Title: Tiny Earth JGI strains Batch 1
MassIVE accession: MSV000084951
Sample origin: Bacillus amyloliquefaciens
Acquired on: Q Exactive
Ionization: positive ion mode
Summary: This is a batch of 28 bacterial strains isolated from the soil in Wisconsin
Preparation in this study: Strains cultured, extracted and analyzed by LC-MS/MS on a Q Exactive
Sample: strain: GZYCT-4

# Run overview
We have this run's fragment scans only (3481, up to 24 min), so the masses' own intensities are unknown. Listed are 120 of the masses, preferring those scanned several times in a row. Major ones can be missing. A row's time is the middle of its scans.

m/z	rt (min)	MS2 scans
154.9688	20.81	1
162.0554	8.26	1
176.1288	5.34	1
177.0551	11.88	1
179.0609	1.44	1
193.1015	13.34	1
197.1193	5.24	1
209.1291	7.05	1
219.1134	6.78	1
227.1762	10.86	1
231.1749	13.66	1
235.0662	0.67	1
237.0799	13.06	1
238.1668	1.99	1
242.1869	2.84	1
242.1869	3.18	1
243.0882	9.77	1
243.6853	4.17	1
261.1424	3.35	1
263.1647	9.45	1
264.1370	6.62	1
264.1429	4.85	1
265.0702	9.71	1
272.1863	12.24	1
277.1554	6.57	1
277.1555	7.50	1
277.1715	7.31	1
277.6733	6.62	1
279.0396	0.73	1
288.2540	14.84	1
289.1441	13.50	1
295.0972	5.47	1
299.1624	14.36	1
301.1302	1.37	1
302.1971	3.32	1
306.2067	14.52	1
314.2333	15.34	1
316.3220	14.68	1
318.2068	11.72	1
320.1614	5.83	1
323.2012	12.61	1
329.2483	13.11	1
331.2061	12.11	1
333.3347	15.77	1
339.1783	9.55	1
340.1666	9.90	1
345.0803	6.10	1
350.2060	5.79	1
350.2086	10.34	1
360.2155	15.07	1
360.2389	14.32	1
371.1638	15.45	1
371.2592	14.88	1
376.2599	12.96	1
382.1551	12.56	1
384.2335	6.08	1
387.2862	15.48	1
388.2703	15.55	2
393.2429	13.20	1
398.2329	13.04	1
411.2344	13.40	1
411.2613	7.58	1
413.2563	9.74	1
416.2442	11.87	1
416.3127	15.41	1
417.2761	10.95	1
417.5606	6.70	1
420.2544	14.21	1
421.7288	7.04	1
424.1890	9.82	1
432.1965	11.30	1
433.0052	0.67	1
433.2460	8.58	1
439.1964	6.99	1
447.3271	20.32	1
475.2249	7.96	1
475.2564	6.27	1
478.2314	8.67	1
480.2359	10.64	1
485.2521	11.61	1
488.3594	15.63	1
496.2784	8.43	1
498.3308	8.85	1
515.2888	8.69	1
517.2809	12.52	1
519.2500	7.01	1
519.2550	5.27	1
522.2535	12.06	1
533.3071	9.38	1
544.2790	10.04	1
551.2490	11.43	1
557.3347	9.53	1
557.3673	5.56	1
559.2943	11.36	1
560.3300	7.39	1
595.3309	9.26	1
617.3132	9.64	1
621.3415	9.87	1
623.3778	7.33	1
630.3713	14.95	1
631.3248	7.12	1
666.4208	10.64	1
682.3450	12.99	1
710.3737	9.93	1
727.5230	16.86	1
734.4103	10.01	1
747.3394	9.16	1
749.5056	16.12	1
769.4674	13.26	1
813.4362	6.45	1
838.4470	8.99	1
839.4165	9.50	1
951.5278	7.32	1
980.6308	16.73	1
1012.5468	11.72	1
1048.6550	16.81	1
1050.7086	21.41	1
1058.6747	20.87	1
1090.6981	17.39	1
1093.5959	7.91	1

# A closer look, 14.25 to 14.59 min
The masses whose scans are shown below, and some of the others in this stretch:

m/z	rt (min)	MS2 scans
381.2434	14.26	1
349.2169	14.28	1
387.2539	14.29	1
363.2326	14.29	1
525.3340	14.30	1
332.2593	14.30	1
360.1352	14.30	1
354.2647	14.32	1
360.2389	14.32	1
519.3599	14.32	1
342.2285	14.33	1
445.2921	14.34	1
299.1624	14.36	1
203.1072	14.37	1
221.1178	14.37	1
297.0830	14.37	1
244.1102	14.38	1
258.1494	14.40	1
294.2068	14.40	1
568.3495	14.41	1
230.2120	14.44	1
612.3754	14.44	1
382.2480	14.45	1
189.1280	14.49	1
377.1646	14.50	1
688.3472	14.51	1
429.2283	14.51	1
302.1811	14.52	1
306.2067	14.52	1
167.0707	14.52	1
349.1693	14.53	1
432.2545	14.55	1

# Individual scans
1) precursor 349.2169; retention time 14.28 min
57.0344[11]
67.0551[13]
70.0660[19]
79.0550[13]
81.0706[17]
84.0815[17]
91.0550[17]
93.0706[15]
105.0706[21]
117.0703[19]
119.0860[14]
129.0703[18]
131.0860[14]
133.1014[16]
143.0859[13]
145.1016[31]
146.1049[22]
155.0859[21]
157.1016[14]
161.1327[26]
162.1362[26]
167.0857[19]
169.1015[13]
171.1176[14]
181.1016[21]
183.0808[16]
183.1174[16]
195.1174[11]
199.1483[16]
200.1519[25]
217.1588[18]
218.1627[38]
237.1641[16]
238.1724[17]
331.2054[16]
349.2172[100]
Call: By mass alone: 171.1176 C13H15+, 169.1015 C13H13+, 161.1327 C12H17+, 157.1016 C12H13+, 155.0859 C12H11+, 145.1016 C11H13+, 143.0859 C11H11+, 133.1014 C10H13+, 131.0860 C10H11+, 129.0703 C10H9+, 119.0860 C9H11+, 117.0703 C9H9+, 105.0706 C8H9+, 93.0706 C7H9+, 91.0550 C7H7+, 84.0815 C5H10N+, 81.0706 C6H9+, 79.0550 C6H7+.

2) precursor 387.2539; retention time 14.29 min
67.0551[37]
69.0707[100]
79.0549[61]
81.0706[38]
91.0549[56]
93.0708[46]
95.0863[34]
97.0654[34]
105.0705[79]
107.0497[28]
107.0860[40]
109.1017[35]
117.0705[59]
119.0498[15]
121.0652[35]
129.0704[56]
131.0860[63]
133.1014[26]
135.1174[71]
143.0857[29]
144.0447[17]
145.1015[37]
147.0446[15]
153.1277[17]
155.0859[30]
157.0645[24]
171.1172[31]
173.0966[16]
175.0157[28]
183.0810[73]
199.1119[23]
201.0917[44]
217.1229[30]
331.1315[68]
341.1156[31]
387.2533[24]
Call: C24H35O4+; most likely C24H34O4 as [M+H]+. No structure assigned.
Assigned peaks: 67.0551: C5H7+; 69.0707: C5H9+; 79.0549: C6H7+; 81.0706: C6H9+; 91.0549: C7H7+; 93.0708: C7H9+; 95.0863: C7H11+; 97.0654: C6H9O+; 105.0705: C8H9+; 107.0497: C7H7O+; 107.0860: C8H11+; 109.1017: C8H13+; 117.0705: C9H9+; 119.0498: C8H7O+; 121.0652: C8H9O+; 129.0704: C10H9+; 131.0860: C10H11+; 133.1014: C10H13+; 135.1174: C10H15+; 143.0857: C11H11+; 145.1015: C11H13+; 147.0446: C9H7O2+; 153.1277: C10H17O+; 155.0859: C12H11+; 157.0645: C11H9O+; 171.1172: C13H15+; 173.0966: C12H13O+; 183.0810: C13H11O+; 199.1119: C14H15O+ (C10H20O3 lost); 201.0917: C13H13O2+ (C11H22O2 lost); 217.1229: C14H17O2+ (C10H18O2 lost); 387.2533: precursor

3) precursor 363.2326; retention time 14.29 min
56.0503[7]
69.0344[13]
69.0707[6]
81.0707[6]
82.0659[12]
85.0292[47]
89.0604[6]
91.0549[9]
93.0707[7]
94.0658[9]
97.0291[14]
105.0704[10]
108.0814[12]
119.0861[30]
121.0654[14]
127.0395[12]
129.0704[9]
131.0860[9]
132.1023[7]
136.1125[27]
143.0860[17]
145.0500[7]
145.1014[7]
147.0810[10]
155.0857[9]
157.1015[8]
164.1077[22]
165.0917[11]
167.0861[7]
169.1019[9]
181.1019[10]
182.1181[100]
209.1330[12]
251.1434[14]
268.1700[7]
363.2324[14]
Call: The ion is C25H31O2+. Another ion of the same compound would help confirm this.

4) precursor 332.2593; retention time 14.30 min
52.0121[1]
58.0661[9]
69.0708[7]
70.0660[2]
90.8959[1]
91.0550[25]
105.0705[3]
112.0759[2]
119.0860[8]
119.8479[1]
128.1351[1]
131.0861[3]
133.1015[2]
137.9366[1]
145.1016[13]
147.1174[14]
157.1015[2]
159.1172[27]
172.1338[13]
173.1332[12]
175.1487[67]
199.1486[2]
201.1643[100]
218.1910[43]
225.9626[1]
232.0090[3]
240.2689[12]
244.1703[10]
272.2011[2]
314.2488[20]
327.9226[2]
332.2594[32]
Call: The ion is C21H34NO2+.
Assigned peaks: 58.0661: C3H8N+; 69.0708: C5H9+; 91.0550: C7H7+; 119.0860: C9H11+; 145.1016: C11H13+ (C10H21NO2 lost); 147.1174: C11H15+ (C10H19NO2 lost); 159.1172: C12H15+ (C9H19NO2 lost); 172.1338: C9H18NO2+ (C12H16 lost); 173.1332: C13H17+ (C8H17NO2 lost); 175.1487: C13H19+ (C8H15NO2 lost); 201.1643: C15H21+ (C6H13NO2 lost); 218.1910: C15H24N+ (C6H10O2 lost); 244.1703: C16H22NO+ (C5H12O lost); 314.2488: C21H32NO+ (H2O lost); 332.2594: precursor

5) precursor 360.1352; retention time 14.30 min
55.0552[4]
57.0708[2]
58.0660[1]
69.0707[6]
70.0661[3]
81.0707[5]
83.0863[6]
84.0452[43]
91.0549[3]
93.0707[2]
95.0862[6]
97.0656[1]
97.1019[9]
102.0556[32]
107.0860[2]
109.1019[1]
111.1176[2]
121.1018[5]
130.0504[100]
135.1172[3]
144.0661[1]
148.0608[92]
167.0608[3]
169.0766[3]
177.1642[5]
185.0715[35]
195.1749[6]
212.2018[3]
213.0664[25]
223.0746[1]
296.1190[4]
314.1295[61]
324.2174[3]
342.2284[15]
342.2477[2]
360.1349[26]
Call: [M+H]+ of C21H17N3O3; a weak lead is O=C(NC(Cc1ccccc1)C(=O)O)c1nccc2c1[nH]c1ccccc12 or something close to it. Class: Carboxylic acids and derivatives. A better scan would help confirm this.
Assigned peaks: 69.0707: C5H9+; 81.0707: C6H9+; 84.0452: C4H6NO+; 95.0862: C7H11+; 102.0556: C4H8NO2+; 130.0504: C5H8NO3+; 185.0715: C11H9N2O+ (C10H9NO2 lost); 213.0664: C12H9N2O2+ (C9H9NO lost); 296.1190: C20H14N3+ (CH2O2 + H2O lost); 314.1295: C20H16N3O+ (CH2O2 lost); 360.1349: precursor
Chance of each structure for C21H17N3O3 [M+H]+: O=C(NC(Cc1ccccc1)C(=O)O)c1nccc2c1[nH]c1ccccc12 (0.39); O=C(NC(Cc1ccccc1)C(=O)O)c1cc2c(cn1)[nH]c1ccccc12 (0.06); not listed (0.55)

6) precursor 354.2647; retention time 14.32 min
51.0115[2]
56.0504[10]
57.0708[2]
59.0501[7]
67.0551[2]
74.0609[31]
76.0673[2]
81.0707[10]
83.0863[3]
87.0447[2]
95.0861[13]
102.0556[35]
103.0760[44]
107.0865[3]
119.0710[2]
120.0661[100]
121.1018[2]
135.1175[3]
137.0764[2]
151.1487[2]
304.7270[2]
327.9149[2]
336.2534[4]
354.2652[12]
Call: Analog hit: FA 15:1 amide of threonine | [M+H]+ | delta +12.0000 | +C. That gives C20H35NO4 ([M+H]+). The link is tentative.
Assigned peaks: 56.0504: C3H6N+; 67.0551: C5H7+; 74.0609: C3H8NO+; 81.0707: C6H9+; 83.0863: C6H11+; 95.0861: C7H11+; 102.0556: C4H8NO2+; 107.0865: C8H11+; 120.0661: C4H10NO3+; 121.1018: C9H13+; 135.1175: C10H15+; 354.2652: precursor

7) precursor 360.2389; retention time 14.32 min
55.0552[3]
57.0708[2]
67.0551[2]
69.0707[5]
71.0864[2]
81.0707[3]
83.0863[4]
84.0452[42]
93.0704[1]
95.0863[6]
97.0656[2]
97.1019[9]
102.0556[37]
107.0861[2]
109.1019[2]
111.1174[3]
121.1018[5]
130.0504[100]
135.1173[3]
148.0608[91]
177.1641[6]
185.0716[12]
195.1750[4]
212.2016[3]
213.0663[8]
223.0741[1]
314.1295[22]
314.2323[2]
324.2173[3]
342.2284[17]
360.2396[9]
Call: C18H34NO6+; most likely C18H33NO6 as [M+H]+. No structure assigned. Class: Carboxylic acids and derivatives.
Assigned peaks: 69.0707: C5H9+; 83.0863: C6H11+; 84.0452: C4H6NO+; 95.0863: C7H11+; 97.1019: C7H13+; 102.0556: C4H8NO2+; 121.1018: C9H13+; 130.0504: C5H8NO3+; 148.0608: C5H10NO4+; 177.1641: C13H21+ (C5H13NO6 lost); 195.1750: C13H23O+ (C5H11NO5 lost); 342.2284: C18H32NO5+ (H2O lost); 360.2396: precursor
Chance of each structure for C18H33NO6 [M+H]+: 3-hydroxytridecanoyl glutamic acid, CCCCCCCCCCC(O)CC(=O)NC(CCC(=O)O)C(=O)O (in silico) (0.12); not listed (0.88)

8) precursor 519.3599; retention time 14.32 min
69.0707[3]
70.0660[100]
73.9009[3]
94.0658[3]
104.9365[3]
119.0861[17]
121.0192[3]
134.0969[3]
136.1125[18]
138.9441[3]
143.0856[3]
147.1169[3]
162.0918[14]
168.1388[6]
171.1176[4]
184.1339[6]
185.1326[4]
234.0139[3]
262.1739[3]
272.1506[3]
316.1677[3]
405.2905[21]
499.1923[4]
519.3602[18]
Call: By mass alone: 168.1388 C10H18NO+, 136.1125 C9H14N+, 119.0861 C9H11+.

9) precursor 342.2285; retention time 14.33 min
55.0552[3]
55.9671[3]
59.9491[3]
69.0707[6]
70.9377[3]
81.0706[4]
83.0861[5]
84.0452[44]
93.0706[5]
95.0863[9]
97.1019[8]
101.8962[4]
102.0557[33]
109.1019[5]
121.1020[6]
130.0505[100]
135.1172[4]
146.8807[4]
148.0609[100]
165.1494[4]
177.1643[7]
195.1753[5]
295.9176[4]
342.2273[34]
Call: Appears at about the same time as scan 7, and together they fit one molecule, C18H33NO6, as [M+H]+ there and [M+H-H2O]+ here. The ion is then C18H32NO5+.
Assigned peaks: 69.0707: C5H9+; 83.0861: C6H11+; 84.0452: C4H6NO+; 93.0706: C7H9+; 95.0863: C7H11+; 97.1019: C7H13+; 102.0557: C4H8NO2+; 109.1019: C8H13+; 121.1020: C9H13+; 130.0505: C5H8NO3+; 135.1172: C10H15+; 148.0609: C5H10NO4+ (C13H22O lost); 177.1643: C13H21+ (C5H11NO5 lost); 195.1753: C13H23O+ (C5H9NO4 lost); 342.2273: precursor

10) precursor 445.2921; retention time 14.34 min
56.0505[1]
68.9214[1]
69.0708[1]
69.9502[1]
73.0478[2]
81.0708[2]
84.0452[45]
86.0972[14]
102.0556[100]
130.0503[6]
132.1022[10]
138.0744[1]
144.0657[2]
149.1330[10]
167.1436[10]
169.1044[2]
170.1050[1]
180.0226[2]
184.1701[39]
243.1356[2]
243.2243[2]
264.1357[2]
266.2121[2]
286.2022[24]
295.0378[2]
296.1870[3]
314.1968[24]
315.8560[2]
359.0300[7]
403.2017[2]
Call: C22H41N2O7+; most likely C22H40N2O7 as [M+H]+. No structure assigned. Class: Carboxylic acids and derivatives.
Assigned peaks: 84.0452: C4H6NO+; 86.0972: C5H12N+; 102.0556: C4H8NO2+; 130.0503: C5H8NO3+; 132.1022: C6H14NO2+; 149.1330: C11H17+; 167.1436: C11H19O+; 184.1701: C11H22NO+; 286.2022: C15H28NO4+ (C7H13NO3 lost); 314.1968: C16H28NO5+ (C6H13NO2 lost)

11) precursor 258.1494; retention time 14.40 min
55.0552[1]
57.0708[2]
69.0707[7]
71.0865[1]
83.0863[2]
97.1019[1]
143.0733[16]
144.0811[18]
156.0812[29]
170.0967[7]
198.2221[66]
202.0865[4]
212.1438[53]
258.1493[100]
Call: C16H20NO2+; most likely C16H19NO2 as [M+H]+. No structure assigned. Class: Carboxylic acids and derivatives.
Assigned peaks: 69.0707: C5H9+ (C11H11NO2 lost); 143.0733: C10H9N+•; 144.0811: C10H10N+ (C6H10O2 lost); 156.0812: C11H10N+ (C5H10O2 lost); 170.0967: C12H12N+ (C4H8O2 lost); 202.0865: C12H12NO2+ (C4H8 lost); 212.1438: C15H18N+ (CH2O2 lost); 258.1493: precursor
Chance of each structure for C16H19NO2 [M+H]+: 4-methyl-2-(naphthalen-2-ylamino)pentanoic acid, CC(C)CC(Nc1ccc2ccccc2c1)C(=O)O (0.15); not listed (0.85)

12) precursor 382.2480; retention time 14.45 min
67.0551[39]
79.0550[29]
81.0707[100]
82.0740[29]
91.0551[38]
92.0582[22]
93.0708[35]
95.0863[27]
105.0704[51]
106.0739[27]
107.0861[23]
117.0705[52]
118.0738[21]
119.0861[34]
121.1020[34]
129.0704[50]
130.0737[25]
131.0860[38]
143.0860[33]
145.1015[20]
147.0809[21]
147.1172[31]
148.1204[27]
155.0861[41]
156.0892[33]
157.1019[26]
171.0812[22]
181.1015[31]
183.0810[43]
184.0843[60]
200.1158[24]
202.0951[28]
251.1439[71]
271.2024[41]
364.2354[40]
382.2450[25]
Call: Best ion formula, uncertain: C25H33O3+. The selected precursor is its M+1 isotope peak.

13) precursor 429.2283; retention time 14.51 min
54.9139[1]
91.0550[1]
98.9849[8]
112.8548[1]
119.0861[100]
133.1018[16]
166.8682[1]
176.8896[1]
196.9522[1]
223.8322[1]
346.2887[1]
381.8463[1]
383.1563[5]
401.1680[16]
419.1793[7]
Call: Candidate ion formulas, none certain: C25H33O6+, score 0.54. Assuming C25H33O6+: fragments: 133.1018 C10H13+, 119.0861 C9H11+.

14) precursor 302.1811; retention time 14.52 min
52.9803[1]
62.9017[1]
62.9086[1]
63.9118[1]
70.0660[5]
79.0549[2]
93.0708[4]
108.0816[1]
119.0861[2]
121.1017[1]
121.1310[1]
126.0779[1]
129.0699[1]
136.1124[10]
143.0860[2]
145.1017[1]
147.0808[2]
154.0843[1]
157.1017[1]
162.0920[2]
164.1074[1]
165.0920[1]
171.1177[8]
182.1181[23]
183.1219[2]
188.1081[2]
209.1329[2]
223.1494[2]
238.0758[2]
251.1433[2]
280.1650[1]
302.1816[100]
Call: By mass alone: 108.0816 C7H10N+, 79.0549 C6H7+.

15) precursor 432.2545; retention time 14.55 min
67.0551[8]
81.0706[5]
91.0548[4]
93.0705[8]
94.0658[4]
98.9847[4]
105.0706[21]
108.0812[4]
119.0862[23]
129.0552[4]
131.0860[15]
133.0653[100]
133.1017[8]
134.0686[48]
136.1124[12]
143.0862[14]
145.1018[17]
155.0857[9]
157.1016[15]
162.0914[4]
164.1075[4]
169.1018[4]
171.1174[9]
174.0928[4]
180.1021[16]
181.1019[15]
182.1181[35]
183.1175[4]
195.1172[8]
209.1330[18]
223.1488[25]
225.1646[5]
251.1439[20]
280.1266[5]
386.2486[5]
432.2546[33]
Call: Best ion formula, uncertain: C28H34NO3+.
Assigned peaks: 67.0551: C5H7+; 81.0706: C6H9+; 93.0705: C7H9+; 105.0706: C8H9+; 119.0862: C9H11+; 129.0552: C6H9O3+; 131.0860: C10H11+; 133.0653: C9H9O+; 133.1017: C10H13+; 136.1124: C9H14N+; 143.0862: C11H11+; 145.1018: C11H13+; 155.0857: C12H11+; 157.1016: C12H13+; 169.1018: C13H13+; 171.1174: C13H15+; 180.1021: C10H14NO2+; 181.1019: C14H13+; 182.1181: C10H16NO2+; 183.1175: C14H15+; 195.1172: C15H15+; 209.1330: C16H17+; 223.1488: C17H19+; 225.1646: C17H21+; 251.1439: C18H19O+ (C10H15NO2 lost); 386.2486: C27H32NO+ (CH2O2 lost); 432.2546: precursor

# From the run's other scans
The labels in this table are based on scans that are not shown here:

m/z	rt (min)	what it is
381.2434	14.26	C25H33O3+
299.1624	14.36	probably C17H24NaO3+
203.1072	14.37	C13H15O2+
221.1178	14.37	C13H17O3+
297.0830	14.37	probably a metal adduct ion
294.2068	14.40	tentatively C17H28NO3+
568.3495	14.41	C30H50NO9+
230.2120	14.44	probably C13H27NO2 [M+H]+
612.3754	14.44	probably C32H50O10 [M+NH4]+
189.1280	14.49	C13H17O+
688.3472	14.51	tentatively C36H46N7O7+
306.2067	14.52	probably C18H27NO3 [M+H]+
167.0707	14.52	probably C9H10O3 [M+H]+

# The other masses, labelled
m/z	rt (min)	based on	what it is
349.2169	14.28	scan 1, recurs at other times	unknown (perhaps background, or a peak's tail)
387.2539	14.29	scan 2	probably C24H34O4 [M+H]+
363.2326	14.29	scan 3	probably C25H31O2+
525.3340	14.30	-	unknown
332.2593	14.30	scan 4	C21H34NO2+
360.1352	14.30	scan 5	tentatively O=C(NC(Cc1ccccc1)C(=O)O)c1nccc2c1[nH]c1ccccc12 or an isomer, C21H17N3O3 [M+H]+
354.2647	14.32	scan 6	probably C20H35NO4 [M+H]+
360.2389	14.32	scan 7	probably C18H33NO6 [M+H]+
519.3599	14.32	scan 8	unknown
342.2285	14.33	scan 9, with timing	probably [M+H-H2O]+ of the molecule that gives 360.2389 (C18H33NO6)
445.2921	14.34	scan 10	probably C22H40N2O7 [M+H]+
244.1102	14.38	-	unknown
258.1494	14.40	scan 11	probably C16H19NO2 [M+H]+
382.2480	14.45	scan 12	perhaps an isotope peak of C25H33O3+
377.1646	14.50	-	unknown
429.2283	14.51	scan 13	unknown
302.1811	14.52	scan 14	unknown
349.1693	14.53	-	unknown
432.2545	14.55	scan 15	tentatively C28H34NO3+

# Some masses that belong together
- At 14.32 min, 2 masses probably come from one molecule, C18H33NO6: 360.2389 [M+H]+ and 342.2285 [M+H-H2O]+.